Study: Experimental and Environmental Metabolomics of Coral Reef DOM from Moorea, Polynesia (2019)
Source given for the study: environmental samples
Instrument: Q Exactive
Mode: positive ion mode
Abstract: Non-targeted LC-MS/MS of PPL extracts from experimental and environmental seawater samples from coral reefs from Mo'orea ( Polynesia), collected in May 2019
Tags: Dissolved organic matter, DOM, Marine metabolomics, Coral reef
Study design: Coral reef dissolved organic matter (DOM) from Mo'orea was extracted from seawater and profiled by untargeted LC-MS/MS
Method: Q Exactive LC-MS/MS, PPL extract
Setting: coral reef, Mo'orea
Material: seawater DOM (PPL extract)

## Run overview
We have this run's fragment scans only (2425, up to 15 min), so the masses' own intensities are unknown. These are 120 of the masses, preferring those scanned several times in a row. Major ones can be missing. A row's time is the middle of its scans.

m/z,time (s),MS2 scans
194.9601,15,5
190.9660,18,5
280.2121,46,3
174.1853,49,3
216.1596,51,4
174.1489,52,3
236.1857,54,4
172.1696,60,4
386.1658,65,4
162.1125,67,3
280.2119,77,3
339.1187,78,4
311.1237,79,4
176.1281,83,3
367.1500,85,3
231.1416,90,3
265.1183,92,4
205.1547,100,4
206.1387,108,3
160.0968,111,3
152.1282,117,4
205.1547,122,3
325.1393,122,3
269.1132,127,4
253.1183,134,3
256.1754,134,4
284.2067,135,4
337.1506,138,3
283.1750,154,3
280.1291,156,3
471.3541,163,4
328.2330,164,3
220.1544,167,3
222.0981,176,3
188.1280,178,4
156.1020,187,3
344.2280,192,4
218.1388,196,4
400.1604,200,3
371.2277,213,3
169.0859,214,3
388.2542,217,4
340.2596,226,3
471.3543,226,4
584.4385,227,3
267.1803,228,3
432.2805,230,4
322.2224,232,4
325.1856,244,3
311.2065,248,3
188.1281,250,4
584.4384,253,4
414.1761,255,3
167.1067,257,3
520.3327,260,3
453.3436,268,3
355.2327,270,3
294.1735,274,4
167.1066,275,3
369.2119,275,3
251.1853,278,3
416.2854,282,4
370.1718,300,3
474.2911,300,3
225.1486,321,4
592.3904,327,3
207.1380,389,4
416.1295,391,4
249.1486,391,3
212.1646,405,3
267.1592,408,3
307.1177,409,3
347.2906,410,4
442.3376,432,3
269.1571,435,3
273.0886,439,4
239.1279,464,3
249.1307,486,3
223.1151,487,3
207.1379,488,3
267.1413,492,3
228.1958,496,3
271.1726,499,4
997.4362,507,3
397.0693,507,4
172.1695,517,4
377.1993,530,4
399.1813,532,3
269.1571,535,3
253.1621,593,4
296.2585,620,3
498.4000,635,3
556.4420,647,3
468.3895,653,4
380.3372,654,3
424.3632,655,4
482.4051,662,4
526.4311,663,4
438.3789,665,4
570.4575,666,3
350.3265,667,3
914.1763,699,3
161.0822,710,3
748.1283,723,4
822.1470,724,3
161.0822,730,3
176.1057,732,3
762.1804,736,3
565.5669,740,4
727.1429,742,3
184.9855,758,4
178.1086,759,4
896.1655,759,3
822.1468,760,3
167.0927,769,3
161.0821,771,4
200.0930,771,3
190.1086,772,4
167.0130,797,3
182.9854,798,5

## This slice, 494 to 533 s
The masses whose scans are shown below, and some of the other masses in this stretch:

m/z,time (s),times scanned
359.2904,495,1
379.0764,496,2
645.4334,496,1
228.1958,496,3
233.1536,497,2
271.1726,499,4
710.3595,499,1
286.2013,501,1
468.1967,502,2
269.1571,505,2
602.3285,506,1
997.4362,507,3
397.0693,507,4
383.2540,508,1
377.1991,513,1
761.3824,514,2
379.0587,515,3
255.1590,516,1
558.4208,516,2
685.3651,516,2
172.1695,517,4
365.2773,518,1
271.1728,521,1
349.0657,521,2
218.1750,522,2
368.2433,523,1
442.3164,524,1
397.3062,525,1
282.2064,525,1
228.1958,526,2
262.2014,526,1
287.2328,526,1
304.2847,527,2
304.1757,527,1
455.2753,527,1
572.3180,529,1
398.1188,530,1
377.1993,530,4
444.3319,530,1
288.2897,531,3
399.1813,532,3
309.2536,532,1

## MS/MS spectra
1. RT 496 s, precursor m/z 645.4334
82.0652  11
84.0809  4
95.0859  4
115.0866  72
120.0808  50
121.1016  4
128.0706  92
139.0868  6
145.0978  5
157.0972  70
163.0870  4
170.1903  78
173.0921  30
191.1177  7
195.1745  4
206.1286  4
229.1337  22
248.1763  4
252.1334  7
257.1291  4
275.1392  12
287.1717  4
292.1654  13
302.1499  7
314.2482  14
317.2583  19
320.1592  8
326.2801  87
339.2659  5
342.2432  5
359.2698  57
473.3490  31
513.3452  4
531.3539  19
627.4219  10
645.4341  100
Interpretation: Ion C34H57N6O6+, likely [M+H]+ of C34H56N6O6; structure open. (p = 0.99). Class: Carboxylic acids and derivatives.
Assigned peaks: 82.0652 C5H8N+ | 84.0809 C5H10N+ | 95.0859 C7H11+ | 115.0866 C5H11N2O+ | 120.0808 C8H10N+ | 121.1016 C9H13+ | 128.0706 C6H10NO2+ | 139.0868 C7H11N2O+ | 145.0978 C6H13N2O2+ | 157.0972 C7H13N2O2+ | 163.0870 C9H11N2O+ | 170.1903 C11H24N+ | 173.0921 C7H13N2O3+ | 191.1177 C11H15N2O+ | 195.1745 C13H23O+ | 206.1286 C11H16N3O+ | 229.1337 C14H17N2O+ | 257.1291 C15H17N2O2+ | 275.1392 C15H19N2O3+ | 287.1717 C12H23N4O4+ | 292.1654 C15H22N3O3+ | 302.1499 C16H20N3O3+ | 314.2482 C21H32NO+ | 317.2583 C20H33N2O+ | 326.2801 C18H36N3O2+ | 342.2432 C22H32NO2+ | 359.2698 C22H35N2O2+ | 473.3490 C27H45N4O3+ | 531.3539 C29H47N4O5+ | 627.4219 C34H55N6O5+ (loss of H2O) | 645.4341 precursor

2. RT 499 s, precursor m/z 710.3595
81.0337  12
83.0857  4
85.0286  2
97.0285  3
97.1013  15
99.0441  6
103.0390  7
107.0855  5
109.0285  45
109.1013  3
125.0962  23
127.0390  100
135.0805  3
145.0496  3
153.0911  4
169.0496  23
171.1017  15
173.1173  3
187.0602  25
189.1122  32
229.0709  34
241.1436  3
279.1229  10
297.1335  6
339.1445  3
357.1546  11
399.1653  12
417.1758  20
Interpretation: Ion C32H56NO16+, likely [M+NH4]+ of C32H52O16; structure open. (p = 0.99).
Assigned peaks: 81.0337 C5H5O+ | 97.1013 C7H13+ | 99.0441 C5H7O2+ | 103.0390 C4H7O3+ | 107.0855 C8H11+ | 109.0285 C6H5O2+ | 125.0962 C8H13O+ | 127.0390 C6H7O3+ | 153.0911 C9H13O2+ | 169.0496 C8H9O4+ | 171.1017 C9H15O3+ | 187.0602 C8H11O5+ | 189.1122 C9H17O4+ | 229.0709 C10H13O6+ | 279.1229 C15H19O5+ | 297.1335 C15H21O6+ | 357.1546 C17H25O8+ | 399.1653 C19H27O9+ | 417.1758 C19H29O10+

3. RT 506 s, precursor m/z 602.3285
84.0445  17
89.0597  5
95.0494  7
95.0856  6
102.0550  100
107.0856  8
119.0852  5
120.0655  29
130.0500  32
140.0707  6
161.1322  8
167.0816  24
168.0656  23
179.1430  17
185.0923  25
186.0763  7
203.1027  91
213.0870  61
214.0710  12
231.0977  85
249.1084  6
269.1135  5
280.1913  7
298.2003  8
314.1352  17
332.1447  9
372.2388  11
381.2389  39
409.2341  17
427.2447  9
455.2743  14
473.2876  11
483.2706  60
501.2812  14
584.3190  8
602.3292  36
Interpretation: Ion C28H48N3O11+, likely [M+H]+ of C28H47N3O11; structure open. (p = 0.80).
Assigned peaks: 84.0445 C4H6NO+ | 89.0597 C4H9O2+ | 95.0494 C6H7O+ | 95.0856 C7H11+ | 102.0550 C4H8NO2+ | 107.0856 C8H11+ | 119.0852 C9H11+ | 120.0655 C4H10NO3+ | 130.0500 C5H8NO3+ | 140.0707 C7H10NO2+ | 161.1322 C12H17+ | 167.0816 C8H11N2O2+ | 168.0656 C8H10NO3+ | 179.1430 C12H19O+ | 185.0923 C8H13N2O3+ | 186.0763 C8H12NO4+ | 203.1027 C8H15N2O4+ | 213.0870 C9H13N2O4+ | 214.0710 C9H12NO5+ | 231.0977 C9H15N2O5+ | 249.1084 C9H17N2O6+ | 269.1135 C12H17N2O5+ | 280.1913 C16H26NO3+ | 314.1352 C13H20N3O6+ | 332.1447 C13H22N3O7+ | 372.2388 C19H34NO6+ | 381.2389 C20H33N2O5+ | 409.2341 C21H33N2O6+ | 427.2447 C21H35N2O7+ | 455.2743 C23H39N2O7+ | 473.2876 C26H39N3O5+• | 483.2706 C24H39N2O8+ | 501.2812 C24H41N2O9+ | 584.3190 C28H46N3O10+ (loss of H2O) | 602.3292 precursor
Ranked candidates for C28H47N3O11 [M+H]+: CCCCCCCCCCCCC(=O)NC(CCC(=O)NC(CCC(=O)O)C(=O)O)C(=O)NC(CCC(=O)O)C(=O)O: 19% | CCCCCCCCCC(=O)NC(CCC(=O)NC(CC(CCC)C(=O)O)C(=O)O)C(=O)NC(CCC(=O)O)C(=O)O: 14% | CCCCCCCCCCCCCC(=O)NC(CCC(=O)O)C(=O)NC(CCC(=O)O)C(=O)NC(CC(=O)O)C(=O)O (in silico): 5% | something else: 62%

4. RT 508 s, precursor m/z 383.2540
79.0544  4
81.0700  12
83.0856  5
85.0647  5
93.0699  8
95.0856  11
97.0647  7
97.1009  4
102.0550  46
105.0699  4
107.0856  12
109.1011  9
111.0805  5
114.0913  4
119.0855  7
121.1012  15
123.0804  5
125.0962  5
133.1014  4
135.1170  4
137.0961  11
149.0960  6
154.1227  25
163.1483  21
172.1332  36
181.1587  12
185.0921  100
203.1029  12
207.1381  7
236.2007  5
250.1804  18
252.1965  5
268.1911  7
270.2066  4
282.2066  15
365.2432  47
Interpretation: The ion is C20H35N2O5+. (p = 0.97). Class: Carboxylic acids and derivatives.
Assigned peaks: 79.0544 C6H7+ | 81.0700 C6H9+ | 83.0856 C6H11+ | 85.0647 C5H9O+ | 93.0699 C7H9+ | 95.0856 C7H11+ | 97.0647 C6H9O+ | 97.1009 C7H13+ | 102.0550 C4H8NO2+ | 105.0699 C8H9+ | 107.0856 C8H11+ | 109.1011 C8H13+ | 111.0805 C7H11O+ | 114.0913 C6H12NO+ | 119.0855 C9H11+ | 121.1012 C9H13+ | 123.0804 C8H11O+ | 125.0962 C8H13O+ | 133.1014 C10H13+ | 135.1170 C10H15+ | 137.0961 C9H13O+ | 149.0960 C10H13O+ | 154.1227 C9H16NO+ | 163.1483 C12H19+ | 172.1332 C9H18NO2+ | 181.1587 C12H21O+ | 185.0921 C8H13N2O3+ | 203.1029 C8H15N2O4+ | 207.1381 C13H19O2+ | 236.2007 C15H26NO+ | 250.1804 C15H24NO2+ | 252.1965 C15H26NO2+ | 268.1911 C15H26NO3+ | 270.2066 C15H28NO3+ | 282.2066 C16H28NO3+ | 365.2432 C20H33N2O4+ (loss of H2O)

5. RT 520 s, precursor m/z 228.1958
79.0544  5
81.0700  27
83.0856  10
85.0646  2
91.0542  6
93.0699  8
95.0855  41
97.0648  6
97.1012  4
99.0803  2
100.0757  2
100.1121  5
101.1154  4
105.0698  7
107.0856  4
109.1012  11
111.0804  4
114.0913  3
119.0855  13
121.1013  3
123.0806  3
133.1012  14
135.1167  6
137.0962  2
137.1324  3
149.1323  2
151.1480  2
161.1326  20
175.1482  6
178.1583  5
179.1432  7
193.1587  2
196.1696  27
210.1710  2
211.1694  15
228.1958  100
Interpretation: Ion C13H26NO2+, likely [M+H]+ of C13H25NO2; structure open. (p = 0.89).
Assigned peaks: 79.0544 C6H7+ | 81.0700 C6H9+ | 83.0856 C6H11+ | 85.0646 C5H9O+ | 91.0542 C7H7+ | 93.0699 C7H9+ | 95.0855 C7H11+ | 97.0648 C6H9O+ | 97.1012 C7H13+ | 99.0803 C6H11O+ | 100.0757 C5H10NO+ | 100.1121 C6H14N+ | 105.0698 C8H9+ | 107.0856 C8H11+ | 109.1012 C8H13+ | 111.0804 C7H11O+ | 114.0913 C6H12NO+ | 119.0855 C9H11+ | 121.1013 C9H13+ | 123.0806 C8H11O+ | 133.1012 C10H13+ | 135.1167 C10H15+ | 137.1324 C10H17+ (loss of C3H9NO2) | 149.1323 C11H17+ | 151.1480 C11H19+ (loss of C2H7NO2) | 161.1326 C12H17+ | 175.1482 C13H19+ (loss of 2 H2O + NH3) | 178.1583 C12H20N+ | 179.1432 C12H19O+ | 193.1587 C13H21O+ (loss of H2O + NH3) | 196.1696 C12H22NO+ (loss of CH4O) | 211.1694 C13H23O2+ (loss of NH3) | 228.1958 precursor

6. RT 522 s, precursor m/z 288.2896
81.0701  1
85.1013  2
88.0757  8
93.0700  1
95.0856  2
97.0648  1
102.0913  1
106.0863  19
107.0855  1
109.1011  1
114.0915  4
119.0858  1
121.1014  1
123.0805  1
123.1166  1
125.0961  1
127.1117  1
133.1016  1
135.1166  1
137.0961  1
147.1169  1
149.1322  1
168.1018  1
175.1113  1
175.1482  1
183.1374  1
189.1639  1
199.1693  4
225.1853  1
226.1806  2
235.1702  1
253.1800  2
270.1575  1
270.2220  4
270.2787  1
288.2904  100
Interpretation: The ion is C17H38NO2+. (p = 0.98).
Assigned peaks: 81.0701 C6H9+ | 85.1013 C6H13+ | 88.0757 C4H10NO+ | 93.0700 C7H9+ | 95.0856 C7H11+ | 102.0913 C5H12NO+ | 106.0863 C4H12NO2+ | 107.0855 C8H11+ | 109.1011 C8H13+ | 114.0915 C6H12NO+ | 121.1014 C9H13+ | 123.1166 C9H15+ | 135.1166 C10H15+ | 149.1322 C11H17+ | 270.2787 C17H36NO+ (loss of H2O) | 288.2904 precursor

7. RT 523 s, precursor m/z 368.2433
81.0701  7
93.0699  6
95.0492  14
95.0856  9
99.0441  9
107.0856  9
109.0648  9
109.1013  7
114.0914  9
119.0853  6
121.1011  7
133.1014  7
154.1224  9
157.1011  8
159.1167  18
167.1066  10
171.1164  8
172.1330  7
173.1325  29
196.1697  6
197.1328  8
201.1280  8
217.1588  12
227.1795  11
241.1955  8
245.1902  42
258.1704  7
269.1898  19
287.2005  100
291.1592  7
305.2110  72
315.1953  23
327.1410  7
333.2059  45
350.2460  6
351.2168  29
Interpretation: The ion is C20H34NO5+. (p = 1.00).
Assigned peaks: 81.0701 C6H9+ | 93.0699 C7H9+ | 95.0492 C6H7O+ | 95.0856 C7H11+ | 99.0441 C5H7O2+ | 107.0856 C8H11+ | 109.0648 C7H9O+ | 109.1013 C8H13+ | 119.0853 C9H11+ | 121.1011 C9H13+ | 133.1014 C10H13+ | 154.1224 C9H16NO+ | 157.1011 C12H13+ | 159.1167 C12H15+ | 167.1066 C10H15O2+ | 171.1164 C13H15+ | 172.1330 C9H18NO2+ | 173.1325 C13H17+ | 196.1697 C12H22NO+ | 197.1328 C15H17+ | 201.1280 C14H17O+ | 217.1588 C15H21O+ | 227.1795 C17H23+ | 241.1955 C18H25+ | 245.1902 C17H25O+ | 258.1704 C13H24NO4+ | 269.1898 C19H25O+ | 287.2005 C19H27O2+ | 291.1592 C17H23O4+ | 305.2110 C19H29O3+ (loss of CH5NO2) | 315.1953 C20H27O3+ (loss of 2 H2O + NH3) | 333.2059 C20H29O4+ (loss of H2O + NH3) | 351.2168 C20H31O5+ (loss of NH3)

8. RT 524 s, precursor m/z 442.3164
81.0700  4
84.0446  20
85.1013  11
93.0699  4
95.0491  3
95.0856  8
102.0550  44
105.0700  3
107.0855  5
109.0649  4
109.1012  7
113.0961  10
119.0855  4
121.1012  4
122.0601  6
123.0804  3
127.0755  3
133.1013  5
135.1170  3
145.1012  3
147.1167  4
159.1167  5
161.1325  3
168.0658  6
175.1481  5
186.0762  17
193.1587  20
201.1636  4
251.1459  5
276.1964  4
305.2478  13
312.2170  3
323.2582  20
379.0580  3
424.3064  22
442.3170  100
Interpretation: The ion is C24H44NO6+. (p = 0.99).
Assigned peaks: 81.0700 C6H9+ | 84.0446 C4H6NO+ | 85.1013 C6H13+ | 93.0699 C7H9+ | 95.0491 C6H7O+ | 95.0856 C7H11+ | 102.0550 C4H8NO2+ | 105.0700 C8H9+ | 107.0855 C8H11+ | 109.0649 C7H9O+ | 109.1012 C8H13+ | 113.0961 C7H13O+ | 119.0855 C9H11+ | 121.1012 C9H13+ | 122.0601 C7H8NO+ | 123.0804 C8H11O+ | 127.0755 C7H11O2+ | 133.1013 C10H13+ | 135.1170 C10H15+ | 145.1012 C11H13+ | 147.1167 C11H15+ | 159.1167 C12H15+ | 161.1325 C12H17+ | 168.0658 C8H10NO3+ | 175.1481 C13H19+ | 186.0762 C8H12NO4+ | 193.1587 C13H21O+ | 201.1636 C15H21+ | 305.2478 C20H33O2+ | 312.2170 C17H30NO4+ | 323.2582 C20H35O3+ | 424.3064 C24H42NO5+ (loss of H2O) | 442.3170 precursor

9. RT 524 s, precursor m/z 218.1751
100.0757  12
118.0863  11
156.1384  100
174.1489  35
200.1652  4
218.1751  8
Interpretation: The ion is C11H24NO3+. (p = 1.00).
Assigned peaks: 100.0757 C5H10NO+ | 118.0863 C5H12NO2+ | 156.1384 C9H18NO+ (loss of C2H6O2) | 174.1489 C9H20NO2+ (loss of C2H4O) | 200.1652 C11H22NO2+ (loss of H2O) | 218.1751 precursor

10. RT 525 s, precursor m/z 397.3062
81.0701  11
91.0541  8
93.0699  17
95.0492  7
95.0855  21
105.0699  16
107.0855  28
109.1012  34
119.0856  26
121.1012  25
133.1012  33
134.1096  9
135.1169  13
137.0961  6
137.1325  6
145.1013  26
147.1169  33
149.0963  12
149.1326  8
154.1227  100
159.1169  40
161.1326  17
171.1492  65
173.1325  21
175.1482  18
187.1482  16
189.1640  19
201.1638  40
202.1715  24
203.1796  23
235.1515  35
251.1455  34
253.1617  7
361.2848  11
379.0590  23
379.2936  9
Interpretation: Tentative composition C22H41N2O4+. (p = 0.78).
Assigned peaks: 81.0701 C6H9+ | 91.0541 C7H7+ | 93.0699 C7H9+ | 95.0492 C6H7O+ | 95.0855 C7H11+ | 105.0699 C8H9+ | 107.0855 C8H11+ | 109.1012 C8H13+ | 119.0856 C9H11+ | 121.1012 C9H13+ | 133.1012 C10H13+ | 135.1169 C10H15+ | 137.0961 C9H13O+ | 137.1325 C10H17+ | 145.1013 C11H13+ | 147.1169 C11H15+ | 149.0963 C10H13O+ | 149.1326 C11H17+ | 154.1227 C9H16NO+ | 159.1169 C12H15+ | 161.1326 C12H17+ | 171.1492 C9H19N2O+ | 173.1325 C13H17+ | 175.1482 C13H19+ | 187.1482 C14H19+ | 189.1640 C14H21+ | 201.1638 C15H21+ | 202.1715 C15H22+• | 203.1796 C15H23+ | 361.2848 C22H37N2O2+ (loss of 2 H2O)

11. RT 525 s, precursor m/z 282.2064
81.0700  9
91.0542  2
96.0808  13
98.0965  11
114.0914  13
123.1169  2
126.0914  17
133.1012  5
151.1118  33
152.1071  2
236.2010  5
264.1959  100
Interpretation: The ion is C16H28NO3+. (p = 1.00).
Assigned peaks: 81.0700 C6H9+ | 96.0808 C6H10N+ | 98.0965 C6H12N+ | 114.0914 C6H12NO+ | 126.0914 C7H12NO+ | 133.1012 C10H13+ | 151.1118 C10H15O+ | 236.2010 C15H26NO+ (loss of CH2O2) | 264.1959 C16H26NO2+ (loss of H2O)

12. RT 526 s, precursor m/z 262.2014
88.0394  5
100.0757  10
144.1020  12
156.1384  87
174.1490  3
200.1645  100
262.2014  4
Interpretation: The ion is C13H28NO4+. (p = 0.99).
Assigned peaks: 88.0394 C3H6NO2+ | 100.0757 C5H10NO+ | 144.1020 C7H14NO2+ | 156.1384 C9H18NO+ | 200.1645 C11H22NO2+ (loss of C2H6O2) | 262.2014 precursor

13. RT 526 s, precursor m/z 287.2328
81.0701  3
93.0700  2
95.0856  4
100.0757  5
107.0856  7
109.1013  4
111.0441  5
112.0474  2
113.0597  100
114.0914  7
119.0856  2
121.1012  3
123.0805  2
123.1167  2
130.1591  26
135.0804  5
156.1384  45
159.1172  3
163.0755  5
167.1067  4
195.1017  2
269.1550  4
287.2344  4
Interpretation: Ion C15H31N2O3+, likely [M+H]+ of C15H30N2O3; structure open. (p = 0.96).
Assigned peaks: 100.0757 C5H10NO+ | 107.0856 C8H11+ | 111.0441 C6H7O2+ | 113.0597 C6H9O2+ | 114.0914 C6H12NO+ | 130.1591 C8H20N+ | 135.0804 C9H11O+ | 156.1384 C9H18NO+ | 287.2344 precursor

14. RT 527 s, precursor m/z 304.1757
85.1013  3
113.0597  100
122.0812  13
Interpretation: Ion C14H26NO6+, likely [M+NH4]+ of C14H22O6; structure open. (p = 0.97). Class: Carboxylic acids and derivatives.
Assigned peaks: 113.0597 C6H9O2+
Ranked candidates for C14H22O6 [M+NH4]+: C=C(C)C(=O)OCCOCCOCCOC(=O)C(=C)C: 42% | something else: 58%

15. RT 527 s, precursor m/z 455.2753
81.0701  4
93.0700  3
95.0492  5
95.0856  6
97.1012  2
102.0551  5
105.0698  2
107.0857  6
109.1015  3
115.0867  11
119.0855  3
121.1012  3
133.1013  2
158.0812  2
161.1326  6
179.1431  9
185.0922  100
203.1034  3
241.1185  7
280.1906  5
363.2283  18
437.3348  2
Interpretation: Tentative composition C23H39N2O7+. (p = 0.79).
Assigned peaks: 95.0492 C6H7O+ | 95.0856 C7H11+ | 102.0551 C4H8NO2+ | 107.0857 C8H11+ | 115.0867 C5H11N2O+ | 161.1326 C12H17+ | 179.1431 C12H19O+ | 185.0922 C8H13N2O3+ | 241.1185 C11H17N2O4+ | 280.1906 C16H26NO3+ | 363.2283 C20H31N2O4+ (loss of C3H8O3)

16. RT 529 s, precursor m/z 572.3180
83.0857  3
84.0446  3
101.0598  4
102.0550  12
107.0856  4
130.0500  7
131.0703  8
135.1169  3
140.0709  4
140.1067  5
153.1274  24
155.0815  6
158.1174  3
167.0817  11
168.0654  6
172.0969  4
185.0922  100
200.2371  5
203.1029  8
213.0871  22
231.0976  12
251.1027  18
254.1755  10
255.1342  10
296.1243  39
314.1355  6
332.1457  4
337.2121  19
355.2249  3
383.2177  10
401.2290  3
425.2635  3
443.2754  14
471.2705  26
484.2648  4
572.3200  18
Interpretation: Ion C27H46N3O10+, likely [M+H]+ of C27H45N3O10; structure open. (p = 0.82).
Assigned peaks: 102.0550 C4H8NO2+ | 130.0500 C5H8NO3+ | 131.0703 C6H11O3+ | 140.0709 C7H10NO2+ | 140.1067 C8H14NO+ | 153.1274 C10H17O+ | 155.0815 C7H11N2O2+ | 167.0817 C8H11N2O2+ | 168.0654 C8H10NO3+ | 185.0922 C8H13N2O3+ | 200.2371 C13H30N+ | 203.1029 C8H15N2O4+ | 213.0871 C9H13N2O4+ | 231.0976 C9H15N2O5+ | 251.1027 C12H15N2O4+ | 254.1755 C14H24NO3+ | 255.1342 C12H19N2O4+ | 296.1243 C13H18N3O5+ | 314.1355 C13H20N3O6+ | 337.2121 C18H29N2O4+ | 383.2177 C19H31N2O6+ | 443.2754 C22H39N2O7+ | 471.2705 C23H39N2O8+ | 572.3200 precursor

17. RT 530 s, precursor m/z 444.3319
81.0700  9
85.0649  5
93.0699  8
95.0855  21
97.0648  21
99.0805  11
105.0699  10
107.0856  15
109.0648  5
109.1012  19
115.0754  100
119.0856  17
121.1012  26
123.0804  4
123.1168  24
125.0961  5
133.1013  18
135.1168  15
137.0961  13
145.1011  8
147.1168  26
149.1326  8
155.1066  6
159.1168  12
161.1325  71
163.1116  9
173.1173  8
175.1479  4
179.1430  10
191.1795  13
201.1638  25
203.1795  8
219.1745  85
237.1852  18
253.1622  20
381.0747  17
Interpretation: Ion C24H46NO6+, likely [M+NH4]+ of C24H42O6; structure open. (p = 0.97).
Assigned peaks: 81.0700 C6H9+ | 85.0649 C5H9O+ | 93.0699 C7H9+ | 95.0855 C7H11+ | 97.0648 C6H9O+ | 99.0805 C6H11O+ | 105.0699 C8H9+ | 107.0856 C8H11+ | 109.0648 C7H9O+ | 109.1012 C8H13+ | 115.0754 C6H11O2+ | 119.0856 C9H11+ | 121.1012 C9H13+ | 123.0804 C8H11O+ | 123.1168 C9H15+ | 125.0961 C8H13O+ | 133.1013 C10H13+ | 135.1168 C10H15+ | 137.0961 C9H13O+ | 145.1011 C11H13+ | 147.1168 C11H15+ | 149.1326 C11H17+ | 155.1066 C9H15O2+ | 159.1168 C12H15+ | 161.1325 C12H17+ | 163.1116 C11H15O+ | 173.1173 C9H17O3+ | 179.1430 C12H19O+ | 191.1795 C14H23+ | 201.1638 C15H21+ | 203.1795 C15H23+ | 219.1745 C15H23O+ | 237.1852 C15H25O2+

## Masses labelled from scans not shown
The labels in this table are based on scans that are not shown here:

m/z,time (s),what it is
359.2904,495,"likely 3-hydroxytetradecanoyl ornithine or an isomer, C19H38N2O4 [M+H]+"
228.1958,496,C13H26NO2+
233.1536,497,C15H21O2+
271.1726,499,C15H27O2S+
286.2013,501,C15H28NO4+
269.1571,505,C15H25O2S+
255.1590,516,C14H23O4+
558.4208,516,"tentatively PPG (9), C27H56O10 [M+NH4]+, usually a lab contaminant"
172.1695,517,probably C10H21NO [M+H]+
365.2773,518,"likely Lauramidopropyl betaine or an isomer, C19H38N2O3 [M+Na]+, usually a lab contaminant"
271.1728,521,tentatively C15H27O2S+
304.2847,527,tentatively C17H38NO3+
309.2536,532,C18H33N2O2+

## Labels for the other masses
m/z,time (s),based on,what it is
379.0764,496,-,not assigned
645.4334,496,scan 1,probably C34H56N6O6 [M+H]+
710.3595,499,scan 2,probably C32H52O16 [M+NH4]+
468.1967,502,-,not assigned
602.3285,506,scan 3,probably C28H47N3O11 [M+H]+
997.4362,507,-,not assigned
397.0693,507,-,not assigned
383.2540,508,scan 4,C20H35N2O5+
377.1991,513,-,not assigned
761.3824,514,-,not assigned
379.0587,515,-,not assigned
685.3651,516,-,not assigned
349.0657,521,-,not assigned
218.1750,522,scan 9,C11H24NO3+
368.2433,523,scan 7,C20H34NO5+
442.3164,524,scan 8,C24H44NO6+
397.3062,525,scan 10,tentatively C22H41N2O4+
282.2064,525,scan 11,C16H28NO3+
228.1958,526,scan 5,probably C13H25NO2 [M+H]+
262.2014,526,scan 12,C13H28NO4+
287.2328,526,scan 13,probably C15H30N2O3 [M+H]+
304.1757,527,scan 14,probably C14H22O6 [M+NH4]+
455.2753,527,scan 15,tentatively C23H39N2O7+
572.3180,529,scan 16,probably C27H45N3O10 [M+H]+
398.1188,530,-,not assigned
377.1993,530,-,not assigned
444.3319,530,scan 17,probably C24H42O6 [M+NH4]+
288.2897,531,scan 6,C17H38NO2+
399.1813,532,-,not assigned